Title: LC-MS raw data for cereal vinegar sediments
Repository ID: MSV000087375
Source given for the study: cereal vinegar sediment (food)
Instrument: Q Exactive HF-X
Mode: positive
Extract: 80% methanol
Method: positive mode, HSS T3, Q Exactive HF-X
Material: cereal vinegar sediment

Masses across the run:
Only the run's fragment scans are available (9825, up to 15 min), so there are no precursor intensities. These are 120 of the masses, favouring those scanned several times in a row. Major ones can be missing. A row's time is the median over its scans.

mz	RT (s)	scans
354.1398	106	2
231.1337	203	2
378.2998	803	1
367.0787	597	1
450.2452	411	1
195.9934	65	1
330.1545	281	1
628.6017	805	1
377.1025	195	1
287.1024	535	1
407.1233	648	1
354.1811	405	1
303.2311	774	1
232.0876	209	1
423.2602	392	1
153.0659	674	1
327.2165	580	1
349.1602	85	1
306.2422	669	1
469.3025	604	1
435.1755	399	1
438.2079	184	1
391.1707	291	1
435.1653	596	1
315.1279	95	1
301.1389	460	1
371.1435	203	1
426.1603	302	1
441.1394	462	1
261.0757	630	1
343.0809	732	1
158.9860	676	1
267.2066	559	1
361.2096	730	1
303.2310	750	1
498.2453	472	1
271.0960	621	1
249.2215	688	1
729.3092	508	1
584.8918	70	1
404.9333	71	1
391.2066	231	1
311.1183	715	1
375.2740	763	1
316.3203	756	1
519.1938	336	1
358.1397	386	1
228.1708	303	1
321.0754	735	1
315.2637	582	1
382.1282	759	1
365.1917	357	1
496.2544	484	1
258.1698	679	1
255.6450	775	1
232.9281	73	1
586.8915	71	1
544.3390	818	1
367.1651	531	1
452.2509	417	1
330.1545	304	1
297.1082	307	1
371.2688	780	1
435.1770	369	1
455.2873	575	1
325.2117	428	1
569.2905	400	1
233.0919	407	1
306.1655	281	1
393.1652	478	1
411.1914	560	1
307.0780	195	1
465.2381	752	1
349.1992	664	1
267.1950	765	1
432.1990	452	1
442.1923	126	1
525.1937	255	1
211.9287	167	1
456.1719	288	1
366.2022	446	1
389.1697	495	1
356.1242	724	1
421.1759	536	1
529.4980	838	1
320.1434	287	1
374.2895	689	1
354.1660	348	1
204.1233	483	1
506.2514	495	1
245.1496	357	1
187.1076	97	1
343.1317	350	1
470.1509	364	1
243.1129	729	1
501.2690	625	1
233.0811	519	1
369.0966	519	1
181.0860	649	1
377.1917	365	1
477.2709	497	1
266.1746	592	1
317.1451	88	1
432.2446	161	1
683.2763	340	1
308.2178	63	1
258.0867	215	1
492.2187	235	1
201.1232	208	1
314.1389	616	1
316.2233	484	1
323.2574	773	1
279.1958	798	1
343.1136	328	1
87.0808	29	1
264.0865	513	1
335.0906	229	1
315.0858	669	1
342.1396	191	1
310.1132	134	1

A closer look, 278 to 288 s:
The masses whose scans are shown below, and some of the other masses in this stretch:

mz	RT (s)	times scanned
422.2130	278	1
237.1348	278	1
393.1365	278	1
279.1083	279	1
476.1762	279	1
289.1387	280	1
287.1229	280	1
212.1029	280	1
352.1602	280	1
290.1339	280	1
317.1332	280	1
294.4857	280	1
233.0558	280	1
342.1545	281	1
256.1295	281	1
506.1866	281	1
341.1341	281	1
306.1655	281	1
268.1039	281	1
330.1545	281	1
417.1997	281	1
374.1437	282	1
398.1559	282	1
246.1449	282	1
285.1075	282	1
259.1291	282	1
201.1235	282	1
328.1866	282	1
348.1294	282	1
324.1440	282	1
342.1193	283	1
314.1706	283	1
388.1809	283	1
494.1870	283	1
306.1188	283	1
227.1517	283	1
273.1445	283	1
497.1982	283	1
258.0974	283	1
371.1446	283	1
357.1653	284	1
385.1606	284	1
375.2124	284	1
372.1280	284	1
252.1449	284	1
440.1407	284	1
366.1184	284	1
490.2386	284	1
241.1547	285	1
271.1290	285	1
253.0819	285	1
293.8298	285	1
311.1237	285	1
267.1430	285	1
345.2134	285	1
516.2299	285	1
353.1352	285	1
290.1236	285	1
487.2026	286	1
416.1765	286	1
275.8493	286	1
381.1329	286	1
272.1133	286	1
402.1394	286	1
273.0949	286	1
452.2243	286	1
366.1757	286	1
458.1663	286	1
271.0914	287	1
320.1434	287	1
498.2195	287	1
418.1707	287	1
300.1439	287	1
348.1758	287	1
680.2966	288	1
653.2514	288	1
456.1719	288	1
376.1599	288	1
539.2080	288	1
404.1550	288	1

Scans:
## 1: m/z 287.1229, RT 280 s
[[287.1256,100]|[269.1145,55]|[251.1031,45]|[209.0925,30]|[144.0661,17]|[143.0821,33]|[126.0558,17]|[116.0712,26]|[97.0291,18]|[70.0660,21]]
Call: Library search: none. Formula candidates: C12H19N2O6+, score 0.88. The first would be C12H18N2O6 as [M+H]+. If C12H19N2O6+: peaks explained: 269.1145 C12H17N2O5+, 251.1031 C12H15N2O4+, 209.0925 C10H13N2O3+, 144.0661 C6H10NO3+, 143.0821 C6H11N2O2+, 126.0558 C6H8NO2+, 116.0712 C5H10NO2+, 97.0291 C5H5O2+, 70.0660 C4H8N+. Neutral losses: H2O to 269.1145, 2 H2O to 251.1031.

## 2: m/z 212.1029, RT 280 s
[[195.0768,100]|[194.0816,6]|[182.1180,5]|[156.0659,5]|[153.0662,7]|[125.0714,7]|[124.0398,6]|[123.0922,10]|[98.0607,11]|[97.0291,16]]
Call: Ion formula C9H14N3O3+; adduct and structure open. (p = 1.00).
Annotated peaks:
- 195.0768 C9H11N2O3+ loss of NH3
- 156.0659 C7H10NO3+ loss of C2H4N2
- 153.0662 C7H9N2O2+ loss of C2H5NO
- 125.0714 C6H9N2O+ loss of C3H5NO2
- 124.0398 C6H6NO2+ loss of C3H8N2O
- 123.0922 C7H11N2+ loss of C2H3NO3
- 98.0607 C5H8NO+
- 97.0291 C5H5O2+

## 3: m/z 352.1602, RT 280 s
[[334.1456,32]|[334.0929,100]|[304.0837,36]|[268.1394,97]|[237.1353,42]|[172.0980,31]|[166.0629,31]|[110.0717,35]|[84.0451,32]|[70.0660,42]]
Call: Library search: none. Formula: undetermined. Neutral losses: C6H12O6 to 172.0980. Small ions: 172.0980 C8H14NO3+, 110.0717 C5H8N3+, 84.0451 C4H6NO+, 70.0660 C4H8N+. Commonly read as 110.0717 (histidine immonium), 84.0451 (glutamate or glutamine fragment), 70.0660 (proline immonium), though other structures fit.

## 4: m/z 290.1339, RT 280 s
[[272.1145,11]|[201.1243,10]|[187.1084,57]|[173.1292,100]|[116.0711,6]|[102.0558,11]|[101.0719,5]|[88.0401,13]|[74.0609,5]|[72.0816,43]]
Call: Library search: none. Formula candidates: C11H20N3O6+, score 0.12. Small ions: 173.1292 C8H17N2O2+, 116.0711 C5H10NO2+, 102.0558 C4H8NO2+, 88.0401 C3H6NO2+, 74.0609 C3H8NO+, 72.0816 C4H10N+.

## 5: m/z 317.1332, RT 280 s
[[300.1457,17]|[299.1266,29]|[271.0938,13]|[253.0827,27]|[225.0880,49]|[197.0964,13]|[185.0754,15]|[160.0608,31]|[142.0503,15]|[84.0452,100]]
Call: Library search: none. Formula candidates: C13H21N2O7+, score 0.48. Neutral losses: C2H6O to 271.0938. Small ions: 142.0503 C6H8NO3+, 84.0452 C4H6NO+. Commonly read as 84.0452 (glutamate or glutamine fragment), though other structures fit.

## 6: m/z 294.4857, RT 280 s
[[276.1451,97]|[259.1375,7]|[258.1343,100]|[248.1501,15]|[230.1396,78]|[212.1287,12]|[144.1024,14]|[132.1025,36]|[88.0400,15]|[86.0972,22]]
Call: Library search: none. Formula: undetermined. Small ions: 88.0400 C3H6NO2+, 86.0972 C5H12N+. Commonly read as 86.0972 (leucine or isoleucine immonium), though other structures fit.

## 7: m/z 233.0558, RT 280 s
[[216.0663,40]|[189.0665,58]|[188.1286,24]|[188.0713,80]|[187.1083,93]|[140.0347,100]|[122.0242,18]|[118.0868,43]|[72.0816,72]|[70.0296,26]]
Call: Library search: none. Formula: undetermined. Neutral losses: CO2 to 189.0665. Small ions: 140.0347 C6H6NO3+, 70.0296 C3H4NO+.

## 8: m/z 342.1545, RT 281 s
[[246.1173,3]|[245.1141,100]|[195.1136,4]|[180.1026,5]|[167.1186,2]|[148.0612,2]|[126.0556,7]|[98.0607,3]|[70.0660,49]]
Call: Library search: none. Formula: undetermined. Small ions: 126.0556 C6H8NO2+, 70.0660 C4H8N+. Commonly read as 70.0660 (proline immonium), though other structures fit.

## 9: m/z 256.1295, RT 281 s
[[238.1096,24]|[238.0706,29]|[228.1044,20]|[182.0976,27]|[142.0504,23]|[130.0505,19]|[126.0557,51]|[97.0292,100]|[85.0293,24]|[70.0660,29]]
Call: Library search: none. Formula candidates: C11H18N3O4+, score 0.74. The first would be C11H17N3O4 as [M+H]+. If C11H18N3O4+: peaks explained: 142.0504 C6H8NO3+, 130.0505 C5H8NO3+, 126.0557 C6H8NO2+, 97.0292 C5H5O2+, 85.0293 C4H5O2+, 70.0660 C4H8N+.

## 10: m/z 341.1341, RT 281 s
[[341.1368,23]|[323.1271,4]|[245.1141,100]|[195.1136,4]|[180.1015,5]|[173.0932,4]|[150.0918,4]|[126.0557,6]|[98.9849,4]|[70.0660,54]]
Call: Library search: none. Formula candidates: C15H21N2O7+, score 0.89. The first would be C15H20N2O7 as [M+H]+. If C15H21N2O7+: peaks explained: 245.1141 C10H17N2O5+, 195.1136 C10H15N2O2+, 173.0932 C7H13N2O3+, 126.0557 C6H8NO2+, 70.0660 C4H8N+.

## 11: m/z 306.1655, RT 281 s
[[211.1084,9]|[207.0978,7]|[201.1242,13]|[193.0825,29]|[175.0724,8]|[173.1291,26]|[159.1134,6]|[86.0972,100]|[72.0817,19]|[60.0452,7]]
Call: C12H24N3O6+; most likely C12H23N3O6 as [M+H]+. No structure assigned. (p = 0.97).
Chance of each structure for C12H23N3O6 [M+H]+:
- Leu-Ser-Ser, CC(C)CC(N)C(=O)NC(CO)C(=O)NC(CO)C(=O)O 0.39
- Ile-Ser-Ser, CCC(C)C(N)C(=O)NC(CO)C(=O)NC(CO)C(=O)O 0.08
- other 0.53
Annotated peaks:
- 211.1084 C10H15N2O3+
- 207.0978 C7H15N2O5+ loss of C5H9NO
- 201.1242 C9H17N2O3+
- 193.0825 C6H13N2O5+
- 175.0724 C6H11N2O4+
- 173.1291 C8H17N2O2+
- 159.1134 C7H15N2O2+
- 86.0972 C5H12N+
- 72.0817 C4H10N+
- 60.0452 C2H6NO+

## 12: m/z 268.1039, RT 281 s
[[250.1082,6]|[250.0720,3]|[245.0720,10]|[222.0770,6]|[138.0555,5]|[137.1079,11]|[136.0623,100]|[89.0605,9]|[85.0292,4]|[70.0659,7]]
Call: Likely Adenosine, Nc1ncnc2c1ncn2C1OC(CO)C(O)C1O (C10H13N5O4, [M+H]+). (p = 0.78).
Chance of each structure for C10H13N5O4 [M+H]+:
- Adenosine, Nc1ncnc2c1ncn2C1OC(CO)C(O)C1O 0.78
- other 0.22
Annotated peaks:
- 138.0555 C7H8NO2+
- 137.1079 C8H13N2+
- 136.0623 C5H6N5+ protonated adenine
- 89.0605 C4H9O2+
- 85.0292 C4H5O2+
- 70.0659 C4H8N+

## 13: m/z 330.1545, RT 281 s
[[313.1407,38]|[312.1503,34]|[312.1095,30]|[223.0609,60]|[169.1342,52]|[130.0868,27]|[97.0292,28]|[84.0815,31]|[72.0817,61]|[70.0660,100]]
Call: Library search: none. Formula candidates: C15H24NO7+, score 0.43. Small ions: 169.1342 C9H17N2O+, 130.0868 C6H12NO2+, 97.0292 C5H5O2+, 84.0815 C5H10N+, 72.0817 C4H10N+, 70.0660 C4H8N+. Commonly read as 84.0815 (lysine or pipecolate immonium), 70.0660 (proline immonium), though other structures fit.

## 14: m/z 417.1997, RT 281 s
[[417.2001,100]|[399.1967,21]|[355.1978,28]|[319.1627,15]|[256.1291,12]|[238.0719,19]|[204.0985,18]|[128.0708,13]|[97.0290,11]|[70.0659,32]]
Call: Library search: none. Formula: undetermined. Small ions: 97.0290 C5H5O2+, 70.0659 C4H8N+. Commonly read as 70.0659 (proline immonium), though other structures fit.

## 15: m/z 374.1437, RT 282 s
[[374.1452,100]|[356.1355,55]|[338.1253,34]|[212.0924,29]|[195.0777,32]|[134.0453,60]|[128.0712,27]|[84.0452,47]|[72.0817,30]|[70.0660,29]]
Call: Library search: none. Formula: undetermined. Neutral losses: H2O to 356.1355, 2 H2O to 338.1253, C6H10O5 to 212.0924. Small ions: 128.0712 C6H10NO2+, 84.0452 C4H6NO+, 72.0817 C4H10N+, 70.0660 C4H8N+. Commonly read as 84.0452 (glutamate or glutamine fragment), 70.0660 (proline immonium), though other structures fit.

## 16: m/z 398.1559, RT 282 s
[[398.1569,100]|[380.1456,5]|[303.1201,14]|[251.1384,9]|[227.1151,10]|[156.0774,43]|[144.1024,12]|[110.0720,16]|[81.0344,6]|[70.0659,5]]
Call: Level 4: C17H24N3O8+.
Annotated peaks:
- 398.1569 precursor
- 380.1456 C17H22N3O7+ loss of H2O
- 303.1201 C12H19N2O7+ loss of C5H5NO
- 156.0774 C6H10N3O2+
- 144.1024 C7H14NO2+
- 110.0720 C5H8N3+
- 81.0344 C5H5O+
- 70.0659 C4H8N+

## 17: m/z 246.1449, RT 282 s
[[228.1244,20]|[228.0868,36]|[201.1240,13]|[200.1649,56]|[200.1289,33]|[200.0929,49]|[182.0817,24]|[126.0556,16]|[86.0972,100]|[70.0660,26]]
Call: Ion formula probably C10H20N3O4+. Another ion of the same compound would help confirm this. (p = 0.64).
Annotated peaks:
- 201.1240 C9H17N2O3+ loss of CH3NO
- 200.0929 C9H14NO4+ loss of CH6N2
- 182.0817 C9H12NO3+
- 126.0556 C6H8NO2+
- 86.0972 C5H12N+
- 70.0660 C4H8N+

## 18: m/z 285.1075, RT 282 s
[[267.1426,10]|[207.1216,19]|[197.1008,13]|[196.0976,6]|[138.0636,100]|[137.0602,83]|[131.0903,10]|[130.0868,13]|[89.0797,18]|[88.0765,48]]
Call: Ion formula probably C12H17N2O6+. Another ion of the same compound would help confirm this. (p = 0.80).
Annotated peaks:
- 196.0976 C10H14NO3+ loss of C2H3NO3
- 137.0602 C8H9O2+
- 130.0868 C6H12NO2+
- 88.0765 C4H10NO+

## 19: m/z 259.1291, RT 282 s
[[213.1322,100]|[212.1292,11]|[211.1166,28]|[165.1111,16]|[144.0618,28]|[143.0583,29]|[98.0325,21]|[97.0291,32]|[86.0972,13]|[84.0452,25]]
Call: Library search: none. Formula: undetermined. Small ions: 97.0291 C5H5O2+, 86.0972 C5H12N+, 84.0452 C4H6NO+. Commonly read as 84.0452 (glutamate or glutamine fragment), though other structures fit.

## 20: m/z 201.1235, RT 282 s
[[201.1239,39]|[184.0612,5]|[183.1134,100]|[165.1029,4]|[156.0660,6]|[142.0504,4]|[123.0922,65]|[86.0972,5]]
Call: Ion formula C9H17N2O3+; adduct and structure open. May be an in-source fragment. (p = 1.00).
Annotated peaks:
- 201.1239 precursor
- 183.1134 C9H15N2O2+ loss of H2O
- 156.0660 C7H10NO3+ loss of C2H7N
- 142.0504 C6H8NO3+ loss of C3H9N
- 123.0922 C7H11N2+ loss of C2H6O3
- 86.0972 C5H12N+

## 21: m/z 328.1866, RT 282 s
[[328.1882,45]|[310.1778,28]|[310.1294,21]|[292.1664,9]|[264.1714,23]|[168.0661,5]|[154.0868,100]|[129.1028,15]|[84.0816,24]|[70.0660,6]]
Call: Ion formula probably C15H26N3O5+. (p = 0.84).
Annotated peaks:
- 328.1882 precursor
- 310.1778 C15H24N3O4+ loss of H2O
- 292.1664 C15H22N3O3+ loss of 2 H2O
- 264.1714 C14H22N3O2+ loss of CH2O2 + H2O
- 168.0661 C8H10NO3+
- 154.0868 C8H12NO2+
- 129.1028 C6H13N2O+
- 84.0816 C5H10N+
- 70.0660 C4H8N+

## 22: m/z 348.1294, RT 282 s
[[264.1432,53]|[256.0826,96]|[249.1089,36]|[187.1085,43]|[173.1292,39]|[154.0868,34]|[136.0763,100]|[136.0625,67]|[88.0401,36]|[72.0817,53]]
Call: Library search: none. Formula: undetermined. Small ions: 173.1292 C8H17N2O2+, 154.0868 C8H12NO2+, 136.0763 C8H10NO+, 136.0625 C5H6N5+, 88.0401 C3H6NO2+, 72.0817 C4H10N+. Commonly read as 136.0763 (tyrosine immonium), 136.0625 (protonated adenine), though other structures fit.

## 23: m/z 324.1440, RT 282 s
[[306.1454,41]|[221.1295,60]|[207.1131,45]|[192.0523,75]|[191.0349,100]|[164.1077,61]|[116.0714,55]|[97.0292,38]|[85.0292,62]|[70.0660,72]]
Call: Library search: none. Formula: undetermined. Small ions: 164.1077 C10H14NO+, 116.0714 C5H10NO2+, 97.0292 C5H5O2+, 85.0292 C4H5O2+, 70.0660 C4H8N+. Commonly read as 70.0660 (proline immonium), though other structures fit.

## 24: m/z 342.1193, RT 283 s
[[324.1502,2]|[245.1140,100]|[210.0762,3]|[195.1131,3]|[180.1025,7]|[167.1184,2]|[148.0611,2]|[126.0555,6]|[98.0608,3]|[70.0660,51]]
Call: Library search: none. Formula: undetermined. Small ions: 126.0555 C6H8NO2+, 70.0660 C4H8N+. Commonly read as 70.0660 (proline immonium), though other structures fit.

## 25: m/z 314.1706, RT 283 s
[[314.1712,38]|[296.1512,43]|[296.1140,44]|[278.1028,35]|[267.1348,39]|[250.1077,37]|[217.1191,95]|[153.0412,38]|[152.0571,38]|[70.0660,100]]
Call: Ion formula C14H24N3O5+; adduct and structure open. Another ion of the same compound would help confirm this. (p = 0.91).
Annotated peaks:
- 314.1712 precursor
- 267.1348 C13H19N2O4+ loss of CH5NO
- 250.1077 C13H16NO4+
- 217.1191 C9H17N2O4+ loss of C5H7NO
- 70.0660 C4H8N+

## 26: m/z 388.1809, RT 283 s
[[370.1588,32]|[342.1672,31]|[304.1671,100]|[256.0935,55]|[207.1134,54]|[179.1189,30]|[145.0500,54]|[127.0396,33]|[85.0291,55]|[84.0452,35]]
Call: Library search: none. Formula: undetermined. Small ions: 127.0396 C6H7O3+, 85.0291 C4H5O2+, 84.0452 C4H6NO+. Commonly read as 84.0452 (glutamate or glutamine fragment), though other structures fit.

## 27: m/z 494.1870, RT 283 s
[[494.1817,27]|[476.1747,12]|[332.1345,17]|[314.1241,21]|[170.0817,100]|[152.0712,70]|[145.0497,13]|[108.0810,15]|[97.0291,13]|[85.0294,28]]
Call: C20H32NO13+; most likely C20H31NO13 as [M+H]+. No structure assigned. (p = 0.97).
Annotated peaks:
- 332.1345 C14H22NO8+
- 314.1241 C14H20NO7+
- 170.0817 C8H12NO3+
- 152.0712 C8H10NO2+
- 145.0497 C6H9O4+
- 108.0810 C7H10N+
- 97.0291 C5H5O2+
- 85.0294 C4H5O2+

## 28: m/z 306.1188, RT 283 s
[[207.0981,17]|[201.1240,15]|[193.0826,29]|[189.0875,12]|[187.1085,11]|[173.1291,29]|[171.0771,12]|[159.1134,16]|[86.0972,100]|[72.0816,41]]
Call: Ion formula probably C12H20NO8+. The call may need more than this one scan. (p = 0.58).
Chance of each structure for C12H19NO8 [M+H]+:
- CC(C)CC(NC(=O)C(O)(CC(=O)O)CC(=O)O)C(=O)O (in silico) 0.06
- CC(C)CC(NC(=O)CC(O)(CC(=O)O)C(=O)O)C(=O)O (in silico) 0.04
- other 0.90
Annotated peaks:
- 86.0972 C5H12N+
- 72.0816 C4H10N+

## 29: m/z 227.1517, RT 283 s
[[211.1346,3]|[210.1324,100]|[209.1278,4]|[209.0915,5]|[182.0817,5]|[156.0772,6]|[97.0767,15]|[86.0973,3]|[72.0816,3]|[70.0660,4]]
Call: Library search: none. Formula: undetermined. Small ions: 156.0772 C6H10N3O2+, 97.0767 C5H9N2+.

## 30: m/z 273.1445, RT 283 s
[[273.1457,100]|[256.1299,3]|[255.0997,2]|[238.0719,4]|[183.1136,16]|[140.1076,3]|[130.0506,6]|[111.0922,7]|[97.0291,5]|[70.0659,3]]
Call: Ion formula C12H21N2O5+; adduct and structure open. (p = 0.98).
Annotated peaks:
- 273.1457 precursor
- 183.1136 C9H15N2O2+ loss of C3H6O3
- 140.1076 C8H14NO+
- 130.0506 C5H8NO3+
- 111.0922 C6H11N2+
- 97.0291 C5H5O2+
- 70.0659 C4H8N+

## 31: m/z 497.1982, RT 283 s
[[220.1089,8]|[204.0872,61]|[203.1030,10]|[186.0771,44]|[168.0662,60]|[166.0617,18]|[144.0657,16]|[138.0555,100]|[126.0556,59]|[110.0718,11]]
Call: Putatively (NAG)(NAM)-None (C19H32N2O13, [M+H]+): CC(=O)NC1C(OC2C(CO)OC(O)C(NC(C)=O)C2OC(C)C(=O)O)OC(CO)C(O)C1O.
Annotated peaks:
- 204.0872 C8H14NO5+ HexNAc oxonium
- 186.0771 C8H12NO4+
- 168.0662 C8H10NO3+
- 144.0657 C6H10NO3+
- 138.0555 C7H8NO2+
- 126.0556 C6H8NO2+

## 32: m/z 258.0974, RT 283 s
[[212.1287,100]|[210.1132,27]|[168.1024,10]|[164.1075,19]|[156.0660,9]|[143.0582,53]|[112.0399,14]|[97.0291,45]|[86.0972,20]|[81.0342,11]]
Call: Ion formula probably C11H16NO6+. Another ion of the same compound would help confirm this. (p = 0.55).
Annotated peaks:
- 168.1024 C9H14NO2+ loss of C2H2O4
- 156.0660 C7H10NO3+
- 112.0399 C5H6NO2+
- 97.0291 C5H5O2+
- 86.0972 C5H12N+
- 81.0342 C5H5O+

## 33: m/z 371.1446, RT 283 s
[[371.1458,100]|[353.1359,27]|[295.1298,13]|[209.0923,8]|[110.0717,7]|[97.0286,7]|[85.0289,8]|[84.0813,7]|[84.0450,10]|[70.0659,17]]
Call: Ion formula probably C16H23N2O8+. (p = 0.84).
Annotated peaks:
- 371.1458 precursor
- 353.1359 C16H21N2O7+ loss of H2O
- 295.1298 C14H19N2O5+ loss of C2H4O3
- 209.0923 C10H13N2O3+
- 97.0286 C5H5O2+
- 85.0289 C4H5O2+
- 84.0813 C5H10N+
- 84.0450 C4H6NO+
- 70.0659 C4H8N+

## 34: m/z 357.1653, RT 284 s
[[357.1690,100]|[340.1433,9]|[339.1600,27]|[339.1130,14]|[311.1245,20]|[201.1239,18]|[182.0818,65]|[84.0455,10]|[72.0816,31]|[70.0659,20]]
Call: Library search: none. Formula: undetermined. Neutral losses: C2H6O to 311.1245. Small ions: 72.0816 C4H10N+, 70.0659 C4H8N+. Commonly read as 70.0659 (proline immonium), though other structures fit.

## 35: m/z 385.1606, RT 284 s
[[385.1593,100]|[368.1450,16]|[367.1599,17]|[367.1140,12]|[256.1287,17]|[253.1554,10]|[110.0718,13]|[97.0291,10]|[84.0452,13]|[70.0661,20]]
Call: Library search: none. Formula: undetermined. Small ions: 110.0718 C5H8N3+, 97.0291 C5H5O2+, 84.0452 C4H6NO+, 70.0661 C4H8N+. Commonly read as 110.0718 (histidine immonium), 84.0452 (glutamate or glutamine fragment), 70.0661 (proline immonium), though other structures fit.

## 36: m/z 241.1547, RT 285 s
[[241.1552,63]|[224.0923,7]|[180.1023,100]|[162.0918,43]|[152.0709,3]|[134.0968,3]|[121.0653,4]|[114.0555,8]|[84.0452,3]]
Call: Ion formula C12H21N2O3+; adduct and structure open. (p = 0.98).
Annotated peaks:
- 241.1552 precursor
- 180.1023 C10H14NO2+ loss of C2H7NO
- 162.0918 C10H12NO+
- 121.0653 C8H9O+
- 114.0555 C5H8NO2+

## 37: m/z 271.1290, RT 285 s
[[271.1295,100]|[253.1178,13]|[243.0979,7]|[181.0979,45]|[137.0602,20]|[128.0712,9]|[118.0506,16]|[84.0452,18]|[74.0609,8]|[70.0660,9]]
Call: Ion formula probably C12H19N2O5+. Another ion of the same compound would help confirm this. (p = 0.85).
Annotated peaks:
- 271.1295 precursor
- 243.0979 C10H15N2O5+ loss of C2H4
- 181.0979 C9H13N2O2+ loss of C3H6O3
- 137.0602 C8H9O2+
- 128.0712 C6H10NO2+
- 118.0506 C4H8NO3+
- 84.0452 C4H6NO+
- 74.0609 C3H8NO+
- 70.0660 C4H8N+

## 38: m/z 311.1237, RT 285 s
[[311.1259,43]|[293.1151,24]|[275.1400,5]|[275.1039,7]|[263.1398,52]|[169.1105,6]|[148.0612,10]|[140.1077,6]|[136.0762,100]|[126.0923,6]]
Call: Ion formula C14H19N2O6+; adduct and structure open. (p = 1.00).
Annotated peaks:
- 311.1259 precursor
- 293.1151 C14H17N2O5+ loss of H2O
- 275.1039 C14H15N2O4+ loss of 2 H2O
- 148.0612 C5H10NO4+
- 140.1077 C8H14NO+
- 136.0762 C8H10NO+
- 126.0923 C7H12NO+

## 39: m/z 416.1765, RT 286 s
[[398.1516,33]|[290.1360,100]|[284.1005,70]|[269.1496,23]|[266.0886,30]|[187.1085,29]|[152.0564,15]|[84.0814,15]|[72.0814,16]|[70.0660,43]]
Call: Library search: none. Formula: undetermined. Small ions: 84.0814 C5H10N+, 72.0814 C4H10N+, 70.0660 C4H8N+. Commonly read as 84.0814 (lysine or pipecolate immonium), 70.0660 (proline immonium), though other structures fit.

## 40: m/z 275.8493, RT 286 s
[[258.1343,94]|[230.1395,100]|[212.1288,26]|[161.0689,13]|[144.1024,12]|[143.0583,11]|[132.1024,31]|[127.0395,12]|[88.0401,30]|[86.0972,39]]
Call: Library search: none. Formula: undetermined.

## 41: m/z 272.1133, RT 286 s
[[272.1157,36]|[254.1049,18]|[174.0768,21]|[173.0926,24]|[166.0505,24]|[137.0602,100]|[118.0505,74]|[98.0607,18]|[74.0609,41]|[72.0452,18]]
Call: C12H18NO6+; most likely C12H17NO6 as [M+H]+. No structure assigned. (p = 0.93).
Annotated peaks:
- 272.1157 precursor
- 174.0768 C7H12NO4+ loss of C5H6O2
- 166.0505 C8H8NO3+
- 137.0602 C8H9O2+
- 118.0505 C4H8NO3+
- 98.0607 C5H8NO+
- 74.0609 C3H8NO+
- 72.0452 C3H6NO+

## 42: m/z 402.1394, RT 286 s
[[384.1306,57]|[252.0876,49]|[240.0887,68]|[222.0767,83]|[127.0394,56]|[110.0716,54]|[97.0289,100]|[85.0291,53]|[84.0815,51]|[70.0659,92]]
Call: Ion formula C17H24NO10+; adduct and structure open. (p = 0.98).
Annotated peaks:
- 384.1306 C17H22NO9+ loss of H2O
- 252.0876 C12H14NO5+
- 240.0887 C11H14NO5+
- 222.0767 C11H12NO4+
- 127.0394 C6H7O3+
- 97.0289 C5H5O2+
- 85.0291 C4H5O2+
- 84.0815 C5H10N+
- 70.0659 C4H8N+

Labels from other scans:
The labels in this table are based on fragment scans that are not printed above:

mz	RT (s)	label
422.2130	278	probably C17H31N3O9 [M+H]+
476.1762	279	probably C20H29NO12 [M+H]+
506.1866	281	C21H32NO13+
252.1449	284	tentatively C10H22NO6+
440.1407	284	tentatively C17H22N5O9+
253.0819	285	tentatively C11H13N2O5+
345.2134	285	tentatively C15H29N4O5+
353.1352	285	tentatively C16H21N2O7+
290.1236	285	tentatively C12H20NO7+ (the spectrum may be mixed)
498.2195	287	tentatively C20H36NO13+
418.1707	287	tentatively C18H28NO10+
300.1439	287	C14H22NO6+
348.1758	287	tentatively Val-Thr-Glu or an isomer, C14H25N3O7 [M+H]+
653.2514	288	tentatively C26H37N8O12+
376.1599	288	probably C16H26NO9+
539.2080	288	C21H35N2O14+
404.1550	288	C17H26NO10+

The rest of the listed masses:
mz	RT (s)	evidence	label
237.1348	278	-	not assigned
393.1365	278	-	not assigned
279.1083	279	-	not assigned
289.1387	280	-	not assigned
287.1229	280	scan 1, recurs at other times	not assigned (perhaps background, or a peak's tail)
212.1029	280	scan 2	C9H14N3O3+
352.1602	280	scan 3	not assigned
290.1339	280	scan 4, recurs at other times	not assigned (perhaps background, or a peak's tail)
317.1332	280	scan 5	not assigned
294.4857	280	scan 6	not assigned
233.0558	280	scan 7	not assigned
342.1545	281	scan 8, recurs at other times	not assigned (perhaps background, or a peak's tail)
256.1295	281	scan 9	not assigned
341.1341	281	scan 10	not assigned
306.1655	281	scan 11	probably C12H23N3O6 [M+H]+
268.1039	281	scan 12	likely Adenosine, C10H13N5O4 [M+H]+
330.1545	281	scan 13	not assigned
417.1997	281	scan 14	not assigned
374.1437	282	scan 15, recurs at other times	not assigned (perhaps background, or a peak's tail)
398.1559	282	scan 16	C17H24N3O8+
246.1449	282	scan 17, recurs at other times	tentatively C10H20N3O4+ (perhaps background, or a peak's tail)
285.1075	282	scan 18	tentatively C12H17N2O6+
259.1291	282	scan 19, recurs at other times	not assigned (perhaps background, or a peak's tail)
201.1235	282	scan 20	C9H17N2O3+
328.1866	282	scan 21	tentatively C15H26N3O5+
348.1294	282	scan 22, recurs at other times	not assigned (perhaps background, or a peak's tail)
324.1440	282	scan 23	not assigned
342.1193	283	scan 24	not assigned
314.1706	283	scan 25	probably C14H24N3O5+
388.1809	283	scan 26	not assigned
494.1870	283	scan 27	probably C20H31NO13 [M+H]+
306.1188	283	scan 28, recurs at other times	tentatively C12H20NO8+ (perhaps background, or a peak's tail)
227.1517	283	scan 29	not assigned
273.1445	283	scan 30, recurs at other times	C12H21N2O5+ (perhaps background, or a peak's tail)
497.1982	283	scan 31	putatively (NAG)(NAM)-None, C19H32N2O13 [M+H]+
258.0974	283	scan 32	tentatively C11H16NO6+
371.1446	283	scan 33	tentatively C16H23N2O8+
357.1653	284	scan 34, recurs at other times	not assigned (perhaps background, or a peak's tail)
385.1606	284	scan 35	not assigned
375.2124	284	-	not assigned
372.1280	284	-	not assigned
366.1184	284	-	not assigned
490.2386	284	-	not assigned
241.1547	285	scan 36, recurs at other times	C12H21N2O3+ (perhaps background, or a peak's tail)
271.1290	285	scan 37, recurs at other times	tentatively C12H19N2O5+ (perhaps background, or a peak's tail)
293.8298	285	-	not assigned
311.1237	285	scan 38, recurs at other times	C14H19N2O6+ (perhaps background, or a peak's tail)
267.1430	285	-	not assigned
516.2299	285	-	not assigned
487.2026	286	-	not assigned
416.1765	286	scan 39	not assigned
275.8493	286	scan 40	not assigned
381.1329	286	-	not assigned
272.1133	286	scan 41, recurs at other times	probably C12H17NO6 [M+H]+ (perhaps background, or a peak's tail)
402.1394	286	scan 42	C17H24NO10+
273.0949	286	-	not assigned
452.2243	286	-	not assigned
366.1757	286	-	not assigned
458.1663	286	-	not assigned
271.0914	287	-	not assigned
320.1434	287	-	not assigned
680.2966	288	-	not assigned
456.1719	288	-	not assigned